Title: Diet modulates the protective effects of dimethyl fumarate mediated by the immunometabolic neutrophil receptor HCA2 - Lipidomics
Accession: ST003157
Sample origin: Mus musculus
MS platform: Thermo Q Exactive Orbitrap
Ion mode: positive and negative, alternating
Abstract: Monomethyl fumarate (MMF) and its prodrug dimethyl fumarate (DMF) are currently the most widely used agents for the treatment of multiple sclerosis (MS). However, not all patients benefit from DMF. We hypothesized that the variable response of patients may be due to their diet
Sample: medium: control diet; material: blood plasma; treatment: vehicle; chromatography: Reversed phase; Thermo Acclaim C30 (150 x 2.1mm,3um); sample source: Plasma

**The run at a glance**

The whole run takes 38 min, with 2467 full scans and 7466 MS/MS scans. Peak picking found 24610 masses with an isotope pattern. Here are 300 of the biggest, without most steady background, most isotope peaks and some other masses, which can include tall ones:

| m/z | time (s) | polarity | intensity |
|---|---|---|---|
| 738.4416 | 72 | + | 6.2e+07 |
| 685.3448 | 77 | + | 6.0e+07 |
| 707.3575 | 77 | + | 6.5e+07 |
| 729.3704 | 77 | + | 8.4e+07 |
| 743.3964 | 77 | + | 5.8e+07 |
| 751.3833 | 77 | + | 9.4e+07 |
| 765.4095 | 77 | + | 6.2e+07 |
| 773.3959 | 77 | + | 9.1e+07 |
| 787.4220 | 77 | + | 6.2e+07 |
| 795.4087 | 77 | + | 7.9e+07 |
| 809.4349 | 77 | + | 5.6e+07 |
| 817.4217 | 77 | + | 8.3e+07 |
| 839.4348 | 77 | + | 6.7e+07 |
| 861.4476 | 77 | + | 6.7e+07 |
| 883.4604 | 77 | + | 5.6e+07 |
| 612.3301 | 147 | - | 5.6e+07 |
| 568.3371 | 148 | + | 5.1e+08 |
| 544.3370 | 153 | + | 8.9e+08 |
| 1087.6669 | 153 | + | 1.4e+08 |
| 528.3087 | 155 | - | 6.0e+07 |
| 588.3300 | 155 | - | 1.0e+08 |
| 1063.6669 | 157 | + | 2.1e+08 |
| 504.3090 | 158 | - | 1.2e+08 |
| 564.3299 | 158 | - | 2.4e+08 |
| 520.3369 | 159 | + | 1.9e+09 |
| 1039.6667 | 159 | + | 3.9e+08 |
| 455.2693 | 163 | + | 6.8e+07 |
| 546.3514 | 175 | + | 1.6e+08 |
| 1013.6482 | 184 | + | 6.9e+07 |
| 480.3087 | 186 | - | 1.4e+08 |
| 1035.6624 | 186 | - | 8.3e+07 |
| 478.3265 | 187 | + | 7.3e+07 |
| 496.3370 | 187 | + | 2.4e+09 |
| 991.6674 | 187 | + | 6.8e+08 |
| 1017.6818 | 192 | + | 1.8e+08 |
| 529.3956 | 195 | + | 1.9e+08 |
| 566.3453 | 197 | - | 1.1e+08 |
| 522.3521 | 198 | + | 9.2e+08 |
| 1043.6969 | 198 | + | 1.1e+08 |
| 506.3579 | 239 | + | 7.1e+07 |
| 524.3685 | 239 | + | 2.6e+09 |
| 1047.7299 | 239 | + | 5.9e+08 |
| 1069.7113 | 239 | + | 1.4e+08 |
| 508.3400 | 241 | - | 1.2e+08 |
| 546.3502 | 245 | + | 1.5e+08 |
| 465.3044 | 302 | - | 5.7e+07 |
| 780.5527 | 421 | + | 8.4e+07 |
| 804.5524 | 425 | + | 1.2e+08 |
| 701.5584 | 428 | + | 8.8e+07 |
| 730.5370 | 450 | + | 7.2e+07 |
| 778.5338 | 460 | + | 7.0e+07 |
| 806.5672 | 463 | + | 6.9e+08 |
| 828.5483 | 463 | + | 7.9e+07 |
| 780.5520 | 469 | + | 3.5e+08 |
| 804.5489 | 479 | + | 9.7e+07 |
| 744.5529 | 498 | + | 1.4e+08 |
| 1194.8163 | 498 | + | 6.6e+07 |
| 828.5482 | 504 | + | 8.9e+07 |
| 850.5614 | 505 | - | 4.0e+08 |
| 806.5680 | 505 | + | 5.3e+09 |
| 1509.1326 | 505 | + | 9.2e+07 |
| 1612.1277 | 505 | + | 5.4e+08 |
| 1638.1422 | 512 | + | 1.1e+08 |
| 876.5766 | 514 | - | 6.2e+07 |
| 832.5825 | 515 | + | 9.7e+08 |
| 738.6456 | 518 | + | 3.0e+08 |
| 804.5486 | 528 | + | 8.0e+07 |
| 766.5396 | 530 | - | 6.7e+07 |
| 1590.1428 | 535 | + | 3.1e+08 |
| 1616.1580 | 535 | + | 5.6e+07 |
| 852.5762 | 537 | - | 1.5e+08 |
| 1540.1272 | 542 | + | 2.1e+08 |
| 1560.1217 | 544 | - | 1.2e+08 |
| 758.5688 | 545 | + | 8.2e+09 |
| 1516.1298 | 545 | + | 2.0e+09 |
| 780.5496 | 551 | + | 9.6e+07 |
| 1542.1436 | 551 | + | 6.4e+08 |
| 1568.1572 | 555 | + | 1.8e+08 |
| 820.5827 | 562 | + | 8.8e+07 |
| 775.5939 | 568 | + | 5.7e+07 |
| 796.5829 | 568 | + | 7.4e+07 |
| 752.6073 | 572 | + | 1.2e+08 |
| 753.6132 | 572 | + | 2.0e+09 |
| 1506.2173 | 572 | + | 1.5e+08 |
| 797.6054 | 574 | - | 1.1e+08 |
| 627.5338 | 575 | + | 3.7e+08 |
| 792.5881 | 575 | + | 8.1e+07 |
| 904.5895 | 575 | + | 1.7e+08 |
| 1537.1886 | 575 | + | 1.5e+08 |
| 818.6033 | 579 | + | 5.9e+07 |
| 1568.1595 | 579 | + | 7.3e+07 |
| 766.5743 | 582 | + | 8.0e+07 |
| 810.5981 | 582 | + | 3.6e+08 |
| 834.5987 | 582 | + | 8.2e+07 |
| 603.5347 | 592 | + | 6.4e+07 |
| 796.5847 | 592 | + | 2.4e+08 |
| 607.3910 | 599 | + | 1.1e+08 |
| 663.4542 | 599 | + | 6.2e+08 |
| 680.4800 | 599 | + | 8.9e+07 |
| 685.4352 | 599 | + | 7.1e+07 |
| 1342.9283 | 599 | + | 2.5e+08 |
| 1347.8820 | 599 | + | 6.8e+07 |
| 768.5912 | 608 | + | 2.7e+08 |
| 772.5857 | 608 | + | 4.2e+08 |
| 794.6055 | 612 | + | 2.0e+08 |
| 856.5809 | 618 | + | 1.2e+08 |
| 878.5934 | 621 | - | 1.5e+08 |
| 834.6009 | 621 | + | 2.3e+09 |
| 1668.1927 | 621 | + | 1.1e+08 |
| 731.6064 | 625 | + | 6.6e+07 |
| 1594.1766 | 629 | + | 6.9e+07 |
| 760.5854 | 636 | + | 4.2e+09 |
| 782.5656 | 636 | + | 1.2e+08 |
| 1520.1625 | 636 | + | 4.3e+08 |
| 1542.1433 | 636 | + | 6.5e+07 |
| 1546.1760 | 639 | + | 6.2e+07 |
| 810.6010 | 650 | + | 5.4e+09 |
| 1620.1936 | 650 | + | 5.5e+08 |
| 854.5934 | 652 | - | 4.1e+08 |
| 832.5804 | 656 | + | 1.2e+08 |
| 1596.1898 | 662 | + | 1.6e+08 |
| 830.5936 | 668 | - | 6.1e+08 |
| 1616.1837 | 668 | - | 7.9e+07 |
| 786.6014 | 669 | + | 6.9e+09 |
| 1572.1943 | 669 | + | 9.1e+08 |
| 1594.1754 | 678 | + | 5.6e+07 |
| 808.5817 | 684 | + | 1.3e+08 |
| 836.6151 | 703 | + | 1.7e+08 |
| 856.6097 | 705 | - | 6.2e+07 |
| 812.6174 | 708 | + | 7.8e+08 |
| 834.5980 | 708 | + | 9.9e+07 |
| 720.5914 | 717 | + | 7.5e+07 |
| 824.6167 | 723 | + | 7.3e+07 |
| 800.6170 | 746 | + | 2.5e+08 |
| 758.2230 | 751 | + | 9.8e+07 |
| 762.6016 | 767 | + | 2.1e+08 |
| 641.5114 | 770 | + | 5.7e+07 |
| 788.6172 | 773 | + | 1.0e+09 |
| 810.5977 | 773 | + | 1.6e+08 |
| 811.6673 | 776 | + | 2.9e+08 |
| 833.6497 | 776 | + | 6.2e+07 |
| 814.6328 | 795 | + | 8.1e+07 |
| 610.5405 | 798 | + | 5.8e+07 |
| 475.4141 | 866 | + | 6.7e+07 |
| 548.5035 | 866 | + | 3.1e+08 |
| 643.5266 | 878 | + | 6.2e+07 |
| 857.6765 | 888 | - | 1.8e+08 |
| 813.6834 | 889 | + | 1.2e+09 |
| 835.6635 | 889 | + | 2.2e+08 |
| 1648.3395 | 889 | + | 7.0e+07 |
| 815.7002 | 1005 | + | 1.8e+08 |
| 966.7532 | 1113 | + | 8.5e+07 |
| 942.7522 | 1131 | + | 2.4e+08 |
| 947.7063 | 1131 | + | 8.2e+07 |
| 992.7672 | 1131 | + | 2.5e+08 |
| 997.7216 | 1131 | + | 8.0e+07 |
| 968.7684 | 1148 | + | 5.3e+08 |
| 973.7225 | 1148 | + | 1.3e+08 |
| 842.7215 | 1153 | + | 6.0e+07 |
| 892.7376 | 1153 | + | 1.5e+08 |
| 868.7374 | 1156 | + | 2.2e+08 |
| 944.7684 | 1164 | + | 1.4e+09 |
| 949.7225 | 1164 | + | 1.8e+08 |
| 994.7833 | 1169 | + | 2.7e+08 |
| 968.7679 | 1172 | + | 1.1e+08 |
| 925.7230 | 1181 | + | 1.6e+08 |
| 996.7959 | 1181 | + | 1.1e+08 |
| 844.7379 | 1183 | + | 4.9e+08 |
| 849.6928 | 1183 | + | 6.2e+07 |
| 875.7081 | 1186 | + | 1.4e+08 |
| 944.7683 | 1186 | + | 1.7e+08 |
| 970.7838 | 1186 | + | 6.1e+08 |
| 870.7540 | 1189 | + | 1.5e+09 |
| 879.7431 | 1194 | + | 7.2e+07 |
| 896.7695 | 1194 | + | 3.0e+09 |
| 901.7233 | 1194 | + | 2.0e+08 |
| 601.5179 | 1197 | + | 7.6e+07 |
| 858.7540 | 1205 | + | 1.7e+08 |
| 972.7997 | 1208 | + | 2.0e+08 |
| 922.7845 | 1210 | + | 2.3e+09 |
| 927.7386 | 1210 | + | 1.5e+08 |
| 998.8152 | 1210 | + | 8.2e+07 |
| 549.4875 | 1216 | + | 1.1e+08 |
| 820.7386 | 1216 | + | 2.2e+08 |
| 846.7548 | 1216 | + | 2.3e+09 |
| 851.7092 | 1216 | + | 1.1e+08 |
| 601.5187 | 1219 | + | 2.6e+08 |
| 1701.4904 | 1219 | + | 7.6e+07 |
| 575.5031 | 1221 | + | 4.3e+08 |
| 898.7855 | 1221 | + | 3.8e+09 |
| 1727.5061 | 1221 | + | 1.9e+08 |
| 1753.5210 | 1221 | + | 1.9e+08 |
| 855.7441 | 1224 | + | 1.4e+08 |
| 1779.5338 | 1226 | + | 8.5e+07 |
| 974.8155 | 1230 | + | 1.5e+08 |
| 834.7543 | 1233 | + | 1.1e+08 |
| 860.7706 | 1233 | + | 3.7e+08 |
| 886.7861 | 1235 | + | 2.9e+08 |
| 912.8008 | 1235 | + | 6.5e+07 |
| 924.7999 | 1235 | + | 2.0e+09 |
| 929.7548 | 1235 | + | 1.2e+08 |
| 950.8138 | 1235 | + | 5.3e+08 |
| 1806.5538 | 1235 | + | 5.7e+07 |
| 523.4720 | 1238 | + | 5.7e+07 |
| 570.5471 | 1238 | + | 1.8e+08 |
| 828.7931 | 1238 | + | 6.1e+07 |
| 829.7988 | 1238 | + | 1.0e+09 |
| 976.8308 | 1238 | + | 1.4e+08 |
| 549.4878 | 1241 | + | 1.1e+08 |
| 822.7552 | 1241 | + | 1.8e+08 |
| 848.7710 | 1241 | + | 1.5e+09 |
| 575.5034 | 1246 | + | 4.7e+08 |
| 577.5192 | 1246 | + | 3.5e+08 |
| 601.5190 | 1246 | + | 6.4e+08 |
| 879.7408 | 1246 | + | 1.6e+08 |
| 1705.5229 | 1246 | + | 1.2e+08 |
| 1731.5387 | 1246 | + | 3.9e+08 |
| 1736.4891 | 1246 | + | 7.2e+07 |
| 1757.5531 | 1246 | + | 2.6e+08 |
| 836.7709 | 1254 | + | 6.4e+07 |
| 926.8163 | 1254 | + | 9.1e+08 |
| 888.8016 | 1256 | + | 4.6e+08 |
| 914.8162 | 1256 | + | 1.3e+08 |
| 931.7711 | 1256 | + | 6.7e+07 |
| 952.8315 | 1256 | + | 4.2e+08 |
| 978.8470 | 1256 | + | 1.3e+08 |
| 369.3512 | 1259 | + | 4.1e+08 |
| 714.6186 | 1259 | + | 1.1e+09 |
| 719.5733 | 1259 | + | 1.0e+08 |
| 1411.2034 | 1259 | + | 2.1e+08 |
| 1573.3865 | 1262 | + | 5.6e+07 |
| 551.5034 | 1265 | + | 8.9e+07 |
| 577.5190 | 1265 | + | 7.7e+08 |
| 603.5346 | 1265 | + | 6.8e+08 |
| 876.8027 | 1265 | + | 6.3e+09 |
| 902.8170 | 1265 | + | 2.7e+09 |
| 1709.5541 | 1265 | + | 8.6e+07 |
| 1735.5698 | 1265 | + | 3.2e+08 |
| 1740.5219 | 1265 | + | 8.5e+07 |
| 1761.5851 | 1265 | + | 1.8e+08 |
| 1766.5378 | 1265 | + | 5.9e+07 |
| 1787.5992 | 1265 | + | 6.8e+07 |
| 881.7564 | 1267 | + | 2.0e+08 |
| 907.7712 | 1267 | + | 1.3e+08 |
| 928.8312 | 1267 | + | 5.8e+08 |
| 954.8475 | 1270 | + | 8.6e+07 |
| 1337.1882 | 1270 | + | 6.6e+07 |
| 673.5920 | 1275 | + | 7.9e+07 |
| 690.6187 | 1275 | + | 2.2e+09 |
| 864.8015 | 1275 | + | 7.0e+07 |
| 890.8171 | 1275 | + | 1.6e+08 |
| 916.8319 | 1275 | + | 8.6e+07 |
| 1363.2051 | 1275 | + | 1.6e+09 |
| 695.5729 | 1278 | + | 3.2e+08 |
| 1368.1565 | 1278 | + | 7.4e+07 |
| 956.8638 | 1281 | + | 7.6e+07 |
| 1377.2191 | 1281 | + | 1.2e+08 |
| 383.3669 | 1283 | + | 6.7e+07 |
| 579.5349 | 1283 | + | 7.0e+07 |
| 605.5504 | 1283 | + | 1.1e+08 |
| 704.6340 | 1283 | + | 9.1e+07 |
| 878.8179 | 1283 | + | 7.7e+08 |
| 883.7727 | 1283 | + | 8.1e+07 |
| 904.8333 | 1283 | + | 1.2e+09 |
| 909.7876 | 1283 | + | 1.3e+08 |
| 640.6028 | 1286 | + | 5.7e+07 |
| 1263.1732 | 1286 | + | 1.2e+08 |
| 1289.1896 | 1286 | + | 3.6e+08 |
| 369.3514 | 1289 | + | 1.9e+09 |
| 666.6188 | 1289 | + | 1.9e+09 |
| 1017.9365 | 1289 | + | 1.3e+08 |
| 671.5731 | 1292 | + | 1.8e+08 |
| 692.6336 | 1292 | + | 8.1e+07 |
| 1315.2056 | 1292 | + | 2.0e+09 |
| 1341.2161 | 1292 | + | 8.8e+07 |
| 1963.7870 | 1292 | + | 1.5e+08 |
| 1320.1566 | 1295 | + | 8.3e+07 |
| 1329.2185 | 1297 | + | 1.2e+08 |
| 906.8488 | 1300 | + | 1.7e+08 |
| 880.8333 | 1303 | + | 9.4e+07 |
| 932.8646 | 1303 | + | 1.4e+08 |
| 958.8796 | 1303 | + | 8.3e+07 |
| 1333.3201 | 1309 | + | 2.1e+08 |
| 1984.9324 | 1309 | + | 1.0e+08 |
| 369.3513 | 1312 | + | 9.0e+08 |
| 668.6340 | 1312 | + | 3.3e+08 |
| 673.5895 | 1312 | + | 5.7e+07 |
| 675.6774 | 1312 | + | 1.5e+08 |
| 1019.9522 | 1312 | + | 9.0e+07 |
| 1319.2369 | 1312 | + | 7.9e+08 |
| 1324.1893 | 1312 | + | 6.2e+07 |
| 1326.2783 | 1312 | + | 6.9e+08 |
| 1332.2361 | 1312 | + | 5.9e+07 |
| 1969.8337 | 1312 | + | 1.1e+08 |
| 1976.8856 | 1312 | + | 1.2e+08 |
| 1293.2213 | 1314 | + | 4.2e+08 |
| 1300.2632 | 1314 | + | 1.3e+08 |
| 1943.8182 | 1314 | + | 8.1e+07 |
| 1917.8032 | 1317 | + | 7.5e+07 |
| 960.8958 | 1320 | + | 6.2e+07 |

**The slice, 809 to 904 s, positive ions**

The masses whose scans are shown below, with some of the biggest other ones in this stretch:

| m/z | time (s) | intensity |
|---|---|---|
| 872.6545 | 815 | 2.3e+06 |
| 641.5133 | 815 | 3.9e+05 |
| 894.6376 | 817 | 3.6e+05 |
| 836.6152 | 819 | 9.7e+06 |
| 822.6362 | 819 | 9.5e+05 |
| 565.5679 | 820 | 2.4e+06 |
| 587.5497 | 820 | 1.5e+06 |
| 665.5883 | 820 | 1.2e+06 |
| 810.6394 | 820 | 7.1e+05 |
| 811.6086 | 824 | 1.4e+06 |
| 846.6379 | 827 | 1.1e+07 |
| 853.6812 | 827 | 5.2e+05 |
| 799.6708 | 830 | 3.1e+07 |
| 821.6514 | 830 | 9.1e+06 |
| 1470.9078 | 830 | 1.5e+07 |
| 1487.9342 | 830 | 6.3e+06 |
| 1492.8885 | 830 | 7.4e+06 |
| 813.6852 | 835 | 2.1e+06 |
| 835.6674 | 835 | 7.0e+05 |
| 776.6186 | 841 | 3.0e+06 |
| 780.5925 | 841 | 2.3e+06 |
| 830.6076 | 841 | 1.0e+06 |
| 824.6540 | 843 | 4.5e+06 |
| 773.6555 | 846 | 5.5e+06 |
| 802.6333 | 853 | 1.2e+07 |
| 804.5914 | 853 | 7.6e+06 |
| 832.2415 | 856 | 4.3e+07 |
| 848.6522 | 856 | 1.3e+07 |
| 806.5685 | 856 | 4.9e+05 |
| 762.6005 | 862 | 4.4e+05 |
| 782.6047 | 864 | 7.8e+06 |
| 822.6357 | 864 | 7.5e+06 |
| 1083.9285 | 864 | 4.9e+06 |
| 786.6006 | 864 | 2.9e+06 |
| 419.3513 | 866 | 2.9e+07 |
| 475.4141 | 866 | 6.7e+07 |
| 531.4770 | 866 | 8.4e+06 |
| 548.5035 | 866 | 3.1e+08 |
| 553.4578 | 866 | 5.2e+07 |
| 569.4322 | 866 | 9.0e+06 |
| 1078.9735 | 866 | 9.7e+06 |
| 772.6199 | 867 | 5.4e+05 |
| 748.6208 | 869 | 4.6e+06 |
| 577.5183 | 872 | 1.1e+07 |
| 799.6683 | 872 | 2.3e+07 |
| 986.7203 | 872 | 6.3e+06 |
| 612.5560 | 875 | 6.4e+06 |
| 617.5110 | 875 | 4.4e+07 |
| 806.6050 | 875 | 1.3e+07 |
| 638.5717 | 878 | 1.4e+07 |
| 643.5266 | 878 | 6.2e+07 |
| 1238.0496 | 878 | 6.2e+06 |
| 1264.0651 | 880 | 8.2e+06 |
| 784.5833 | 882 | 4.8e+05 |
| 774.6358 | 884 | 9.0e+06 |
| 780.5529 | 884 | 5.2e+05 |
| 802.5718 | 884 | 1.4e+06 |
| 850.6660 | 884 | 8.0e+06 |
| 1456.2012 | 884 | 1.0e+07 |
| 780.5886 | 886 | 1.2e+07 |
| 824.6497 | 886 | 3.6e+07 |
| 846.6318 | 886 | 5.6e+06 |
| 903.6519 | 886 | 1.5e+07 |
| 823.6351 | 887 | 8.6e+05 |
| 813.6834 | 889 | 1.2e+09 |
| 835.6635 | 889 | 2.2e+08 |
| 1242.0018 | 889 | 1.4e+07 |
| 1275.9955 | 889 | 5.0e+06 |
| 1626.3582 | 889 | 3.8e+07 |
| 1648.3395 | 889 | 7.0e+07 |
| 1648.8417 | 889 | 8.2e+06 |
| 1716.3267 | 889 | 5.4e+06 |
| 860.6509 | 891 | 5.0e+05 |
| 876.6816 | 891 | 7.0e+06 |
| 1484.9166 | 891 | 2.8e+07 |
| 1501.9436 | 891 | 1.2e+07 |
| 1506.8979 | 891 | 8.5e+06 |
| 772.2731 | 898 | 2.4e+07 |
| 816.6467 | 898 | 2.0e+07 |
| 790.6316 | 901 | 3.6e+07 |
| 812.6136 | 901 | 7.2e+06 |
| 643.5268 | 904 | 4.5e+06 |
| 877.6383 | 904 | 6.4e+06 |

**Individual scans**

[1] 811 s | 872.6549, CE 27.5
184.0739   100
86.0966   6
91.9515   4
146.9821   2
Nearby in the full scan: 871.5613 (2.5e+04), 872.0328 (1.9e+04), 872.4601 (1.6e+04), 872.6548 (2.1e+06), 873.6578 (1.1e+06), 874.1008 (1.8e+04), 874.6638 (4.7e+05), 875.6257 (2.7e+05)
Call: Probably PC O-44:8, C52H90NO7P, as [M+H]+. This scan alone may not settle the call. (p = 0.78).
Annotated peaks:
m/z 184.0739 C5H15NO4P+
m/z 86.0966 C5H12N+

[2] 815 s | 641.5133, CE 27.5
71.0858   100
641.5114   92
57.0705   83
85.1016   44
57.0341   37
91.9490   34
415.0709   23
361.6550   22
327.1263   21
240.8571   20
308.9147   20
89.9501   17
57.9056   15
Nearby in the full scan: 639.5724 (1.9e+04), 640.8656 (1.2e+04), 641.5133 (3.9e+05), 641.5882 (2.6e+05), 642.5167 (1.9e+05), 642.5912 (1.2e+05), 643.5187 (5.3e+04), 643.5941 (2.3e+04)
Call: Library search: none. Formula candidates: C41H69O5+ 0.31. Fragments with one fitting formula: 85.1016 C6H13+, 71.0858 C5H11+, 57.0705 C4H9+, 57.0341 C3H5O+.

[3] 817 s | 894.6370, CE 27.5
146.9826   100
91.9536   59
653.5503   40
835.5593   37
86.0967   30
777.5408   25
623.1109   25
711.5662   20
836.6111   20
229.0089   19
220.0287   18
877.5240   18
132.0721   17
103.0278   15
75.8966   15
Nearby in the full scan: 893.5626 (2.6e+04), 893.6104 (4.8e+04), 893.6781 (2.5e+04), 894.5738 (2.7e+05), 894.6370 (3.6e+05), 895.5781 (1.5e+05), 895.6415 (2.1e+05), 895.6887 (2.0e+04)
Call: Elutes with scan 1, and the two masses fit one molecule, C52H90NO7P, as [M+H]+ there and [M+Na]+ here. A weak lead: PC O-44:8, C52H90NO7P, [M+Na]+. This ion alone may not settle the call. (p = 0.66).
Annotated peaks:
m/z 835.5593 C49H81NaO7P+ (C3H9N lost)
m/z 146.9826 C2H5NaO4P+
m/z 86.0967 C5H12N+

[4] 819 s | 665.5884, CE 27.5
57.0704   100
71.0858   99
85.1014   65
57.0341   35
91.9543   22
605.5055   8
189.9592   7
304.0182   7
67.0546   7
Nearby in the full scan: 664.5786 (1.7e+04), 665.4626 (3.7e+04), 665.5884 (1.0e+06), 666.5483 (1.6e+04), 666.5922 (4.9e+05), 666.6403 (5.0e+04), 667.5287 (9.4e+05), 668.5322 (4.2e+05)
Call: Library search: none. Formula candidates: C45H77O3+ 0.71. The first would be C45H76O3 as [M+H]+. Assuming C45H77O3+: peaks explained: 85.1014 C6H13+, 71.0858 C5H11+, 67.0546 C5H7+, 57.0704 C4H9+, 57.0341 C3H5O+.

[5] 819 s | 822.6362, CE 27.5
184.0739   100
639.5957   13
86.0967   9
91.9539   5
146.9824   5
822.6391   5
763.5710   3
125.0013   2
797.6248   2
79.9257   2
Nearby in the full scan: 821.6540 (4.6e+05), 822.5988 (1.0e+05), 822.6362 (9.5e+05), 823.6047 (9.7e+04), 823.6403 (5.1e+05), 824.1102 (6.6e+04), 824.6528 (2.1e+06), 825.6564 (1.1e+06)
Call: Probably PC O-40:5, C48H88NO7P, as [M+H]+. (p = 0.73).
Annotated peaks:
m/z 822.6391 C48H89NO7P+ (precursor)
m/z 184.0739 C5H15NO4P+
m/z 86.0967 C5H12N+

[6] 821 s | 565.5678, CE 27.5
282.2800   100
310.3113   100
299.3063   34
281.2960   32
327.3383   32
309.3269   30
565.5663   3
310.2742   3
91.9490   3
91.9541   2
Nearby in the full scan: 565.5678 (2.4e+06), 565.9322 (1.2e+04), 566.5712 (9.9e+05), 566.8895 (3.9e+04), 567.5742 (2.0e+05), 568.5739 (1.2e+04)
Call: Likely N-[2-(hexadecanoylamino)ethyl]octadecanamide, CCCCCCCCCCCCCCCCCC(=O)NCCNC(=O)CCCCCCCCCCCCCCC or a close isomer (C36H72N2O2, [M+H]+). (p = 0.73). Likely class: Fatty Acyls.
Annotated peaks:
m/z 565.5663 C36H73N2O2+ (precursor)
m/z 327.3383 C20H43N2O+
m/z 310.3113 C20H40NO+
m/z 309.3269 C20H41N2+
m/z 299.3063 C18H39N2O+
m/z 282.2800 C18H36NO+
m/z 281.2960 C18H37N2+

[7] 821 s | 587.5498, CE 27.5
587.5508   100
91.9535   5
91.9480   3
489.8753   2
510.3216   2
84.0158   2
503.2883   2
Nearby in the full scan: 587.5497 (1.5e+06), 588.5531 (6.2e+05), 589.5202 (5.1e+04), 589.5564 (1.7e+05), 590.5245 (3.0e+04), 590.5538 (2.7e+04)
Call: Elutes with scan 6, and together they fit one molecule, C36H72N2O2, as [M+H]+ there and [M+Na]+ here. So this ion is probably C36H72N2NaO2+.

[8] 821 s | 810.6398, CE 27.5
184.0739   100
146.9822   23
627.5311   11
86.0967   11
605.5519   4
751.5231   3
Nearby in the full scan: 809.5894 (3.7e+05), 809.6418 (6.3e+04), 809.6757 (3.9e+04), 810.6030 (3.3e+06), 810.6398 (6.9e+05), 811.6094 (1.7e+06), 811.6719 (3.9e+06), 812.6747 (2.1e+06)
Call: Ion formula probably C47H89NO7P+. The spectrum may be mixed.
Annotated peaks:
m/z 184.0739 C5H15NO4P+
m/z 86.0967 C5H12N+

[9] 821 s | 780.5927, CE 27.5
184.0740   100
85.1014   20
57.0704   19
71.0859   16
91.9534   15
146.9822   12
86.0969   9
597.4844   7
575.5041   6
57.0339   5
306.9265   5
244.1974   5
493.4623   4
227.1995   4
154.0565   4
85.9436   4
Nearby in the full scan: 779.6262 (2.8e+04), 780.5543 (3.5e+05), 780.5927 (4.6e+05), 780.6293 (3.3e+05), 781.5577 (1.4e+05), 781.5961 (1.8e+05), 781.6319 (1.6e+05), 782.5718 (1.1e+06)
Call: Likely formula C45H82NO7P ([M+H]+, ion C45H83NO7P+). This scan alone may not settle the call. (p = 0.87) The spectrum may be mixed.
Annotated peaks:
m/z 597.4844 C32H70O7P+
m/z 575.5041 C37H67O4+
m/z 493.4623 C32H61O3+
m/z 184.0740 C5H15NO4P+
m/z 86.0969 C5H12N+
m/z 85.1014 C6H13+
m/z 71.0859 C5H11+
m/z 57.0704 C4H9+
m/z 57.0339 C3H5O+

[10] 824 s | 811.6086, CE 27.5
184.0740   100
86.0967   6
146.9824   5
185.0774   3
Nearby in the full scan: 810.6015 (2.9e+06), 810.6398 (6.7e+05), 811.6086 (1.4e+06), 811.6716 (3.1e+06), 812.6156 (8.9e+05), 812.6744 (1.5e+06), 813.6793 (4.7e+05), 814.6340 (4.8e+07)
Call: A weak lead: PC 38:4, C46H84NO8P, [M+H]+. What was isolated is the M+1 isotope of that ion. (p = 0.52) The spectrum may be mixed.

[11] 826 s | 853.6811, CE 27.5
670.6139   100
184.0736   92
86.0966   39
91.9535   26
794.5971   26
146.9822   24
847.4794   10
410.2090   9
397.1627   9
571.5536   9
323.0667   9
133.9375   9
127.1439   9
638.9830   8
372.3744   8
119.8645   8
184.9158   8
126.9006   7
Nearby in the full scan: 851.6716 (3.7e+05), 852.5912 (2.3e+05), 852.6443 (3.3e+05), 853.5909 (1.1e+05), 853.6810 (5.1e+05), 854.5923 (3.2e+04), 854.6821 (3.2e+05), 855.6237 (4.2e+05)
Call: Ion formula probably C47H95N2NaO7P+. This ion alone may not settle the call. (p = 0.55).
Annotated peaks:
m/z 571.5536 C36H72N2NaO+
m/z 146.9822 C2H5NaO4P+
m/z 86.0966 C5H12N+

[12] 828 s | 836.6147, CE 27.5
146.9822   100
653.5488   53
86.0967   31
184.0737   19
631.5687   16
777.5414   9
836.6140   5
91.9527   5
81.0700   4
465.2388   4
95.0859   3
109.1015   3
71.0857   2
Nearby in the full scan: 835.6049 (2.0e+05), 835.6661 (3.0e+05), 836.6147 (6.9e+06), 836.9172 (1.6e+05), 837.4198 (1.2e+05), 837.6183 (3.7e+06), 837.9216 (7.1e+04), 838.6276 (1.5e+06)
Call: Ion formula probably C46H88NNaO8P+. (p = 0.88).
Annotated peaks:
m/z 836.6140 C46H88NNaO8P+ (precursor)
m/z 777.5414 C43H79NaO8P+ (C3H9N lost)
m/z 146.9822 C2H5NaO4P+
m/z 86.0967 C5H12N+
m/z 81.0700 C6H9+

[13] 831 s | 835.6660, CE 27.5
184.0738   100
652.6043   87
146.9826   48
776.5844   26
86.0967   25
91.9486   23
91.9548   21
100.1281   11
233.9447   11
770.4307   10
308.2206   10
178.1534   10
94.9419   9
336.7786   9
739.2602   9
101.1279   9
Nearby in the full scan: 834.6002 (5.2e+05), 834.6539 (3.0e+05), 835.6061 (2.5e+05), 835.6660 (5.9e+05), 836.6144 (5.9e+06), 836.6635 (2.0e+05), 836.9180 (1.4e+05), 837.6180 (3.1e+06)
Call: Ion formula C47H93N2NaO6P+; adduct and structure open. (p = 0.98).
Annotated peaks:
m/z 308.2206 C16H31NNaO3+
m/z 146.9826 C2H5NaO4P+
m/z 86.0967 C5H12N+

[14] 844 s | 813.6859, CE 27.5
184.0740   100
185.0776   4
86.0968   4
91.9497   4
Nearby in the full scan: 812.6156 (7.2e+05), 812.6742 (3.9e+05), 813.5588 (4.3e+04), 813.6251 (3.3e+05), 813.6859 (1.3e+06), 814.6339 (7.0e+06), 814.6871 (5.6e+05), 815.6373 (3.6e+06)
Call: SM 42:2;O2, C47H93N2O6P, [M+H]+; sphingomyelin by its class-specific fragments. Only the total of carbons and double bonds is known.
Annotated peaks:
m/z 184.0740 C5H15NO4P+

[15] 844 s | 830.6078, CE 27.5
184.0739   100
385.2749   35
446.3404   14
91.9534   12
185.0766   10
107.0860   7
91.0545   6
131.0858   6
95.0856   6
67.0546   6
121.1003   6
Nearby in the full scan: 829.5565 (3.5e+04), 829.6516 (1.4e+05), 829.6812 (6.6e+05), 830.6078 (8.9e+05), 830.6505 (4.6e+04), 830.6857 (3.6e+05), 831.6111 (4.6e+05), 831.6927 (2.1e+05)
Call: Ion formula C49H85NO7P+; adduct and structure open. (p = 0.99).
Annotated peaks:
m/z 184.0739 C5H15NO4P+
m/z 131.0858 C10H11+
m/z 107.0860 C8H11+
m/z 95.0856 C7H11+
m/z 91.0545 C7H7+
m/z 67.0546 C5H7+

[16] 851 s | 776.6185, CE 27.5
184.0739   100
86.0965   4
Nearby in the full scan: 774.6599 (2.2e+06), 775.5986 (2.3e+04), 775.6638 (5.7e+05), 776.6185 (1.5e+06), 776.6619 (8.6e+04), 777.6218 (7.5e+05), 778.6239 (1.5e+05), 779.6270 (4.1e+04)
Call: Lipid: PC 35:0 (C43H86NO8P, [M+H]+).
Annotated peaks:
m/z 184.0739 C5H15NO4P+

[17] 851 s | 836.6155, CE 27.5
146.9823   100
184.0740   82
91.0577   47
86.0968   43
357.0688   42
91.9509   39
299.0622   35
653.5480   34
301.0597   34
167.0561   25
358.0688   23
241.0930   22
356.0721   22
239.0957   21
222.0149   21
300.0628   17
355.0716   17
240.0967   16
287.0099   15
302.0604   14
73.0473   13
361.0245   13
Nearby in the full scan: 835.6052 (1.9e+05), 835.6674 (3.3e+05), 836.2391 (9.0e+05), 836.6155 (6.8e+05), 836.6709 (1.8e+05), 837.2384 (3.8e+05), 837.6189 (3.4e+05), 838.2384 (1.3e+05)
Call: Lipid PC 38:2 (C46H88NO8P, [M+Na]+); chains and positions are not fixed. This ion alone may not settle the call. (p = 0.92).
Annotated peaks:
m/z 222.0149 C4H10NNaO6P+
m/z 146.9823 C2H5NaO4P+
m/z 86.0968 C5H12N+

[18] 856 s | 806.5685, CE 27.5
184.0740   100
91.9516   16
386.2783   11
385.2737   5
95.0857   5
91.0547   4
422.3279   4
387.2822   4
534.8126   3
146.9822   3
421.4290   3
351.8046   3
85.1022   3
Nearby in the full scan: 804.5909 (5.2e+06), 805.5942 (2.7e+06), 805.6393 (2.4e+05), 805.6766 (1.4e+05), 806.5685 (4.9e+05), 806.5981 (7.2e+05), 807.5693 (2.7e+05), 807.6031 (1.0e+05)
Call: Lipid PC 38:6 (C46H80NO8P, [M+H]+); chains and positions are not fixed. (p = 1.00).
Annotated peaks:
m/z 184.0740 C5H15NO4P+
m/z 95.0857 C7H11+
m/z 91.0547 C7H7+

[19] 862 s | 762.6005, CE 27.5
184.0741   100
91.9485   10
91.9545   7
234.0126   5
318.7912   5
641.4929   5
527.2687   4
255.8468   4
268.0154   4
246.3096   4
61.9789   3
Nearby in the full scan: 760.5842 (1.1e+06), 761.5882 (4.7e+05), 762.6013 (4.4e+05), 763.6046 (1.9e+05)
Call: Lipid: PC 34:0 (C42H84NO8P, [M+H]+).
Annotated peaks:
m/z 184.0741 C5H15NO4P+

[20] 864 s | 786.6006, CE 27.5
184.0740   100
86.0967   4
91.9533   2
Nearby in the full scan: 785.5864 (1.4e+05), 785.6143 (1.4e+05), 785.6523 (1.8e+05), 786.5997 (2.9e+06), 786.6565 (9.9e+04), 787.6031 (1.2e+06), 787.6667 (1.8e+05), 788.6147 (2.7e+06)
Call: PC 36:2, C44H84NO8P, [M+H]+; phosphatidylcholine by its class-specific fragments. Only the total of carbons and double bonds is known.
Annotated peaks:
m/z 184.0740 C5H15NO4P+
m/z 86.0967 C5H12N+

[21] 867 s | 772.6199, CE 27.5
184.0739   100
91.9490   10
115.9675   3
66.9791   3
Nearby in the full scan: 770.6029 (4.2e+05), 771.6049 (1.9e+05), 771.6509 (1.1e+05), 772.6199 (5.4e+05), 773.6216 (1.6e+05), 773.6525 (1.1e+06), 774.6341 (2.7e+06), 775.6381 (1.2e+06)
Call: Likely formula C44H86NO7P ([M+H]+, ion C44H87NO7P+). (p = 0.81).
Annotated peaks:
m/z 184.0739 C5H15NO4P+

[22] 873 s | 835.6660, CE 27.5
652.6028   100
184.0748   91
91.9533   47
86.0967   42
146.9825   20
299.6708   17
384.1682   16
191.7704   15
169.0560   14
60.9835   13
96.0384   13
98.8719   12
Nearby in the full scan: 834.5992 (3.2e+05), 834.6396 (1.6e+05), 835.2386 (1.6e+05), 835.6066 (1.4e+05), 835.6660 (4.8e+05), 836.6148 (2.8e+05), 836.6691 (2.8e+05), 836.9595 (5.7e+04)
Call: Ion formula C47H93N2NaO6P+; adduct and structure open. (p = 0.98).
Annotated peaks:
m/z 146.9825 C2H5NaO4P+
m/z 86.0967 C5H12N+

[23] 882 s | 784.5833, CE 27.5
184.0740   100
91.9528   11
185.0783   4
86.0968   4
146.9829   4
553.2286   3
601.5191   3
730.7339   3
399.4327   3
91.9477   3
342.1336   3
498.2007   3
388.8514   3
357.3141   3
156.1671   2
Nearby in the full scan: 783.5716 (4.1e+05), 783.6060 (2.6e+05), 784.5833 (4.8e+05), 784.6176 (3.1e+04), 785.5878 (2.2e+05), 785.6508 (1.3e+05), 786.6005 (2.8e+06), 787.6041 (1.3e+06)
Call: Likely formula C44H82NO8P ([M+H]+, ion C44H83NO8P+). (p = 1.00).
Annotated peaks:
m/z 184.0740 C5H15NO4P+

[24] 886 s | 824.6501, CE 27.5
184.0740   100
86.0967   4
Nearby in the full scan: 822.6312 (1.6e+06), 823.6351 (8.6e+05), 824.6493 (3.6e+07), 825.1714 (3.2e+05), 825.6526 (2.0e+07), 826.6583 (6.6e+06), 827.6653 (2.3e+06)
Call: Likely formula C48H90NO7P ([M+H]+, ion C48H91NO7P+). (p = 1.00).
Annotated peaks:
m/z 184.0740 C5H15NO4P+

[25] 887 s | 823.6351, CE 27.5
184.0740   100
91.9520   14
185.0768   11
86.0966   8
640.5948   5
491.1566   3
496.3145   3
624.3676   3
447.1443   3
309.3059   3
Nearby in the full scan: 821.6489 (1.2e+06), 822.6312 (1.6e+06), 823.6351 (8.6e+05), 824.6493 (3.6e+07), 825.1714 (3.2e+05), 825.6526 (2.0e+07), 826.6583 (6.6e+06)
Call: Probably PC O-40:5, C48H88NO7P, as [M+H]+. What was isolated is the M+1 isotope of that ion. (p = 0.86)

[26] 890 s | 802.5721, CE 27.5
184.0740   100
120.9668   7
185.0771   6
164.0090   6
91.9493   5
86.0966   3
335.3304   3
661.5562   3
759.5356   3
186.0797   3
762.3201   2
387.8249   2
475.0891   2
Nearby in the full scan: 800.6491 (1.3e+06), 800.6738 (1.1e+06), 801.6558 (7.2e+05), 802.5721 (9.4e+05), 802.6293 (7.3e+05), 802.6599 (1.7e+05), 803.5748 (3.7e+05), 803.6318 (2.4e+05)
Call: Ion formula C45H82NNaO7P+; adduct and structure open. This ion alone may not settle the call. (p = 0.95).
Annotated peaks:
m/z 164.0090 C2H8NNaO4P+

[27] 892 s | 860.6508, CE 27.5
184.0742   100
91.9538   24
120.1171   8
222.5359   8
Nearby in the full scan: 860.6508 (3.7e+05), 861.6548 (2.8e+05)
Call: Ion formula probably C51H91NO7P+.
Annotated peaks:
m/z 184.0742 C5H15NO4P+

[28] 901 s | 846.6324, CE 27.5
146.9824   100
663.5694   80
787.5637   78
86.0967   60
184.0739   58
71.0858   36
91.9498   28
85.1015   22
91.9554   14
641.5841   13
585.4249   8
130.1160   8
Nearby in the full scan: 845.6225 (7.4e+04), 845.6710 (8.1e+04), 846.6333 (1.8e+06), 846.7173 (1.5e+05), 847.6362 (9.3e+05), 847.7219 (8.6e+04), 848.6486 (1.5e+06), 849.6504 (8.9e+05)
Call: This mass peaks at the same time as that of scan 24, and the two masses fit one molecule, C48H90NO7P, as [M+H]+ there and [M+Na]+ here. Probably PC O-40:4, C48H90NO7P, as [M+Na]+. This ion alone may not settle the call. (p = 0.89).
Annotated peaks:
m/z 787.5637 C45H81NaO7P+ (C3H9N lost)
m/z 585.4249 C31H63NaO6P+
m/z 146.9824 C2H5NaO4P+
m/z 86.0967 C5H12N+
m/z 85.1015 C6H13+
m/z 71.0858 C5H11+

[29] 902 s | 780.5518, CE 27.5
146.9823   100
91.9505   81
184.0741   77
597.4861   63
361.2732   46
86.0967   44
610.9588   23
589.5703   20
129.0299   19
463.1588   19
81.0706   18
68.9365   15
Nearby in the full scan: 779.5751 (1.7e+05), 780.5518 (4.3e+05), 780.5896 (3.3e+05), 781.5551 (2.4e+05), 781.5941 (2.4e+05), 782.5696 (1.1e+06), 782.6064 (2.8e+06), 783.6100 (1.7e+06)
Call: Lipid PC 34:2 (C42H80NO8P, [M+Na]+); chains and positions are not fixed. This ion alone may not settle the call. (p = 0.92).
Annotated peaks:
m/z 146.9823 C2H5NaO4P+
m/z 86.0967 C5H12N+
m/z 81.0706 C6H9+

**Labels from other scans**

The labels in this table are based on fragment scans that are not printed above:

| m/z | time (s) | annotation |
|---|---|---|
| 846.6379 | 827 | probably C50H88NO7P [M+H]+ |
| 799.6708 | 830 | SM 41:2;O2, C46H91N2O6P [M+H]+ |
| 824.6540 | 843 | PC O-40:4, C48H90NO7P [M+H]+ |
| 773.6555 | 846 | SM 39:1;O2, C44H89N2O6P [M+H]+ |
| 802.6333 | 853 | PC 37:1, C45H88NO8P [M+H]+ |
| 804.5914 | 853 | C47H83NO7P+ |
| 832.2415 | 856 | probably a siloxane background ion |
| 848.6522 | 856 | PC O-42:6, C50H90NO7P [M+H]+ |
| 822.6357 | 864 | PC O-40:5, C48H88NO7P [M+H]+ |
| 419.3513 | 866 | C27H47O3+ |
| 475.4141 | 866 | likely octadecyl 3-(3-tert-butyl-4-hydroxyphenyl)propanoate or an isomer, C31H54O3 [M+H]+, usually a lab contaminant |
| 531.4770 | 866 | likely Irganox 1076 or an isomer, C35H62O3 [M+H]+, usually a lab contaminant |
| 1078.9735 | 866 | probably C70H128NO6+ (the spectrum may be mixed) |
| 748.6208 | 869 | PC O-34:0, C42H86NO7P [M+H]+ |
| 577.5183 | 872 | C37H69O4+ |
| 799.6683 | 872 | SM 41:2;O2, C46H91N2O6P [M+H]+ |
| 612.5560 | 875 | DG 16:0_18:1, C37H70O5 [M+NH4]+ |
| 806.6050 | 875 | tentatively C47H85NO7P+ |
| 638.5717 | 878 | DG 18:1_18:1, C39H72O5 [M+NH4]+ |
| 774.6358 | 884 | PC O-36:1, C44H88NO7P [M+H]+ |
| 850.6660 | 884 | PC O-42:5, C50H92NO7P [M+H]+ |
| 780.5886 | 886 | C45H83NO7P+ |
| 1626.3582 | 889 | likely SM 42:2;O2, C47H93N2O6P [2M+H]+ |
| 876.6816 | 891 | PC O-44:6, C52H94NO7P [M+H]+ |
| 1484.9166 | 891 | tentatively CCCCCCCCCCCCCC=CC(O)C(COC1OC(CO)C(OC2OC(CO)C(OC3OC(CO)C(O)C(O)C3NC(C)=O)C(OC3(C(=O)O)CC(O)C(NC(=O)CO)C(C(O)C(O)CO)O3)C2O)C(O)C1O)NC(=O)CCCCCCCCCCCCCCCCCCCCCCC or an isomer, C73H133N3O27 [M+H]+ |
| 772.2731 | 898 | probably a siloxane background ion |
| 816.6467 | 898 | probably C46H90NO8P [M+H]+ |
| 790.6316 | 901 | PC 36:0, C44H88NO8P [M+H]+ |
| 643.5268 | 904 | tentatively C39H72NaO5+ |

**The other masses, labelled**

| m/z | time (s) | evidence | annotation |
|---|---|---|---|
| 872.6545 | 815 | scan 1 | likely PC O-44:8, C52H90NO7P [M+H]+ |
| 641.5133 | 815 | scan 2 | unlabelled |
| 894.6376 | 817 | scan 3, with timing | probably [M+Na]+ of the molecule that gives 872.6545 (likely PC O-44:8) |
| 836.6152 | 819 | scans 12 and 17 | likely PC 38:2, C46H88NO8P [M+Na]+ |
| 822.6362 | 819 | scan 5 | likely PC O-40:5, C48H88NO7P [M+H]+ |
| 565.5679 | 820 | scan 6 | likely N-[2-(hexadecanoylamino)ethyl]octadecanamide or an isomer, C36H72N2O2 [M+H]+, usually a lab contaminant |
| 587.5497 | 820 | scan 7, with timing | probably [M+Na]+ of the molecule that gives 565.5679 (likely N-[2-(hexadecanoylamino)ethyl]octadecanamide or an isomer), usually a lab contaminant |
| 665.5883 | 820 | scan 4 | unlabelled |
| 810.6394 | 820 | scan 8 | tentatively C47H89NO7P+ (the spectrum may be mixed) |
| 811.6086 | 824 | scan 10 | perhaps an isotope peak of C46H85NO8P+ |
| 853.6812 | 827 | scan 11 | tentatively C47H95N2NaO7P+ |
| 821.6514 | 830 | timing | probably [M+Na]+ of the molecule that gives 799.6708 (SM 41:2;O2) |
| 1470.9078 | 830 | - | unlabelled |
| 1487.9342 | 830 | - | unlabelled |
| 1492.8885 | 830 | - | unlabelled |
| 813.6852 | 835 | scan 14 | SM 42:2;O2, C47H93N2O6P [M+H]+ |
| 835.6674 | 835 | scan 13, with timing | probably [M+Na]+ of the molecule that gives 813.6852 (SM 42:2;O2) |
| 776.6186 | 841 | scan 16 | PC 35:0, C43H86NO8P [M+H]+ |
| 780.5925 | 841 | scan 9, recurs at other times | probably C45H82NO7P [M+H]+ (the spectrum may be mixed) (perhaps background, or a peak's tail) |
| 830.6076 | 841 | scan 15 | C49H85NO7P+ |
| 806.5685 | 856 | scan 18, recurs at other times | PC 38:6, C46H80NO8P [M+H]+ (perhaps background, or a peak's tail) |
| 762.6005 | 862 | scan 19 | PC 34:0, C42H84NO8P [M+H]+ |
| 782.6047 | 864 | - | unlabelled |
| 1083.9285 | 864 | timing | probably [2M+Na]+ of the molecule that gives 531.4770 (likely Irganox 1076 or an isomer), usually a lab contaminant |
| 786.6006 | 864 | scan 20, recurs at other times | PC 36:2, C44H84NO8P [M+H]+ (perhaps background, or a peak's tail) |
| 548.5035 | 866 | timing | probably [M+NH4]+ of the molecule that gives 531.4770 (likely Irganox 1076 or an isomer), usually a lab contaminant |
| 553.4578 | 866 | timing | probably [M+Na]+ of the molecule that gives 531.4770 (likely Irganox 1076 or an isomer), usually a lab contaminant |
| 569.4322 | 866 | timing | probably [M+K]+ of the molecule that gives 531.4770 (likely Irganox 1076 or an isomer), usually a lab contaminant |
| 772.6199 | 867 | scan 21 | probably C44H86NO7P [M+H]+ |
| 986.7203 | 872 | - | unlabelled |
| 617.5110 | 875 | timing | probably [M+Na]+ of the molecule that gives 612.5560 (DG 16:0_18:1) |
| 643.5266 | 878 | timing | probably [M+Na]+ of the molecule that gives 638.5717 (DG 18:1_18:1) |
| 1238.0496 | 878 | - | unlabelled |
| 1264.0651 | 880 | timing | probably [2M+Na]+ of the molecule that gives 638.5717 (DG 18:1_18:1) |
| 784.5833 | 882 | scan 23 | probably C44H82NO8P [M+H]+ |
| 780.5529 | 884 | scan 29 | likely PC 34:2, C42H80NO8P [M+Na]+ |
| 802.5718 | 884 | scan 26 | probably C45H82NNaO7P+ |
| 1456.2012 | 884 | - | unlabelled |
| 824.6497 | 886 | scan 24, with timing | probably [M+H]+ of the molecule that gives 846.6318 (likely PC O-40:4) |
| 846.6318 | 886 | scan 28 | likely PC O-40:4, C48H90NO7P [M+Na]+ |
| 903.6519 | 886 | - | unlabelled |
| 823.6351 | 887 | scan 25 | perhaps an isotope peak of C48H89NO7P+ |
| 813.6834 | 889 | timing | probably [M+H]+ of the molecule that gives 1626.3582 (likely SM 42:2;O2) |
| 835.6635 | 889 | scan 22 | C47H93N2NaO6P+ |
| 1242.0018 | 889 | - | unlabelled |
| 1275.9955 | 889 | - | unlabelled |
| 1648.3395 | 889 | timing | probably [2M+Na]+ of the molecule that gives 1626.3582 (likely SM 42:2;O2) |
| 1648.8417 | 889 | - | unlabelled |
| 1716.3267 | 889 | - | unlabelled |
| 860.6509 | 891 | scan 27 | tentatively C51H91NO7P+ |
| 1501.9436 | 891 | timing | probably [M+NH4]+ of the molecule that gives 1484.9166 (C73H133N3O27) |
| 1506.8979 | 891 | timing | probably [M+Na]+ of the molecule that gives 1484.9166 (C73H133N3O27) |
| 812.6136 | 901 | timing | probably [M+Na]+ of the molecule that gives 790.6316 (PC 36:0) |
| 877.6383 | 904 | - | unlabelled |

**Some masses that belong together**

- At 815 s, 2 masses probably come from one molecule, likely PC O-44:8 (C52H90NO7P): 872.6545 [M+H]+ and 894.6376 [M+Na]+.
- At 820 s, 2 masses probably come from one molecule, likely N-[2-(hexadecanoylamino)ethyl]octadecanamide or an isomer (C36H72N2O2), usually a lab contaminant: 565.5679 [M+H]+ and 587.5497 [M+Na]+.
- At 830 s, 2 masses probably come from one molecule, SM 41:2;O2 (C46H91N2O6P): 799.6708 [M+H]+ and 821.6514 [M+Na]+.
- At 835 s, 2 masses probably come from one molecule, SM 42:2;O2 (C47H93N2O6P): 813.6852 [M+H]+ and 835.6674 [M+Na]+.
- At 866 s, 5 masses probably come from one molecule, likely Irganox 1076 or an isomer (C35H62O3), usually a lab contaminant: 531.4770 [M+H]+, 553.4578 [M+Na]+, 548.5035 [M+NH4]+, 569.4322 [M+K]+ and 1083.9285 [2M+Na]+.
- At 875 s, 2 masses probably come from one molecule, DG 16:0_18:1 (C37H70O5): 612.5560 [M+NH4]+ and 617.5110 [M+Na]+.
- At 878 s, 3 masses probably come from one molecule, DG 18:1_18:1 (C39H72O5): 638.5717 [M+NH4]+, 643.5266 [M+Na]+ and 1264.0651 [2M+Na]+.
- At 886 s, 2 masses probably come from one molecule, likely PC O-40:4 (C48H90NO7P): 846.6318 [M+Na]+ and 824.6497 [M+H]+.
- At 889 s, 3 masses probably come from one molecule, likely SM 42:2;O2 (C47H93N2O6P): 1626.3582 [2M+H]+, 813.6834 [M+H]+ and 1648.3395 [2M+Na]+.
- At 891 s, 3 masses probably come from one molecule, tentatively CCCCCCCCCCCCCC=CC(O)C(COC1OC(CO)C(OC2OC(CO)C(OC3OC(CO)C(O)C(O)C3NC(C)=O)C(OC3(C(=O)O)CC(O)C(NC(=O)CO)C(C(O)C(O)CO)O3)C2O)C(O)C1O)NC(=O)CCCCCCCCCCCCCCCCCCCCCCC or an isomer (C73H133N3O27): 1484.9166 [M+H]+, 1506.8979 [M+Na]+ and 1501.9436 [M+NH4]+.
- At 901 s, 2 masses probably come from one molecule, PC 36:0 (C44H88NO8P): 790.6316 [M+H]+ and 812.6136 [M+Na]+.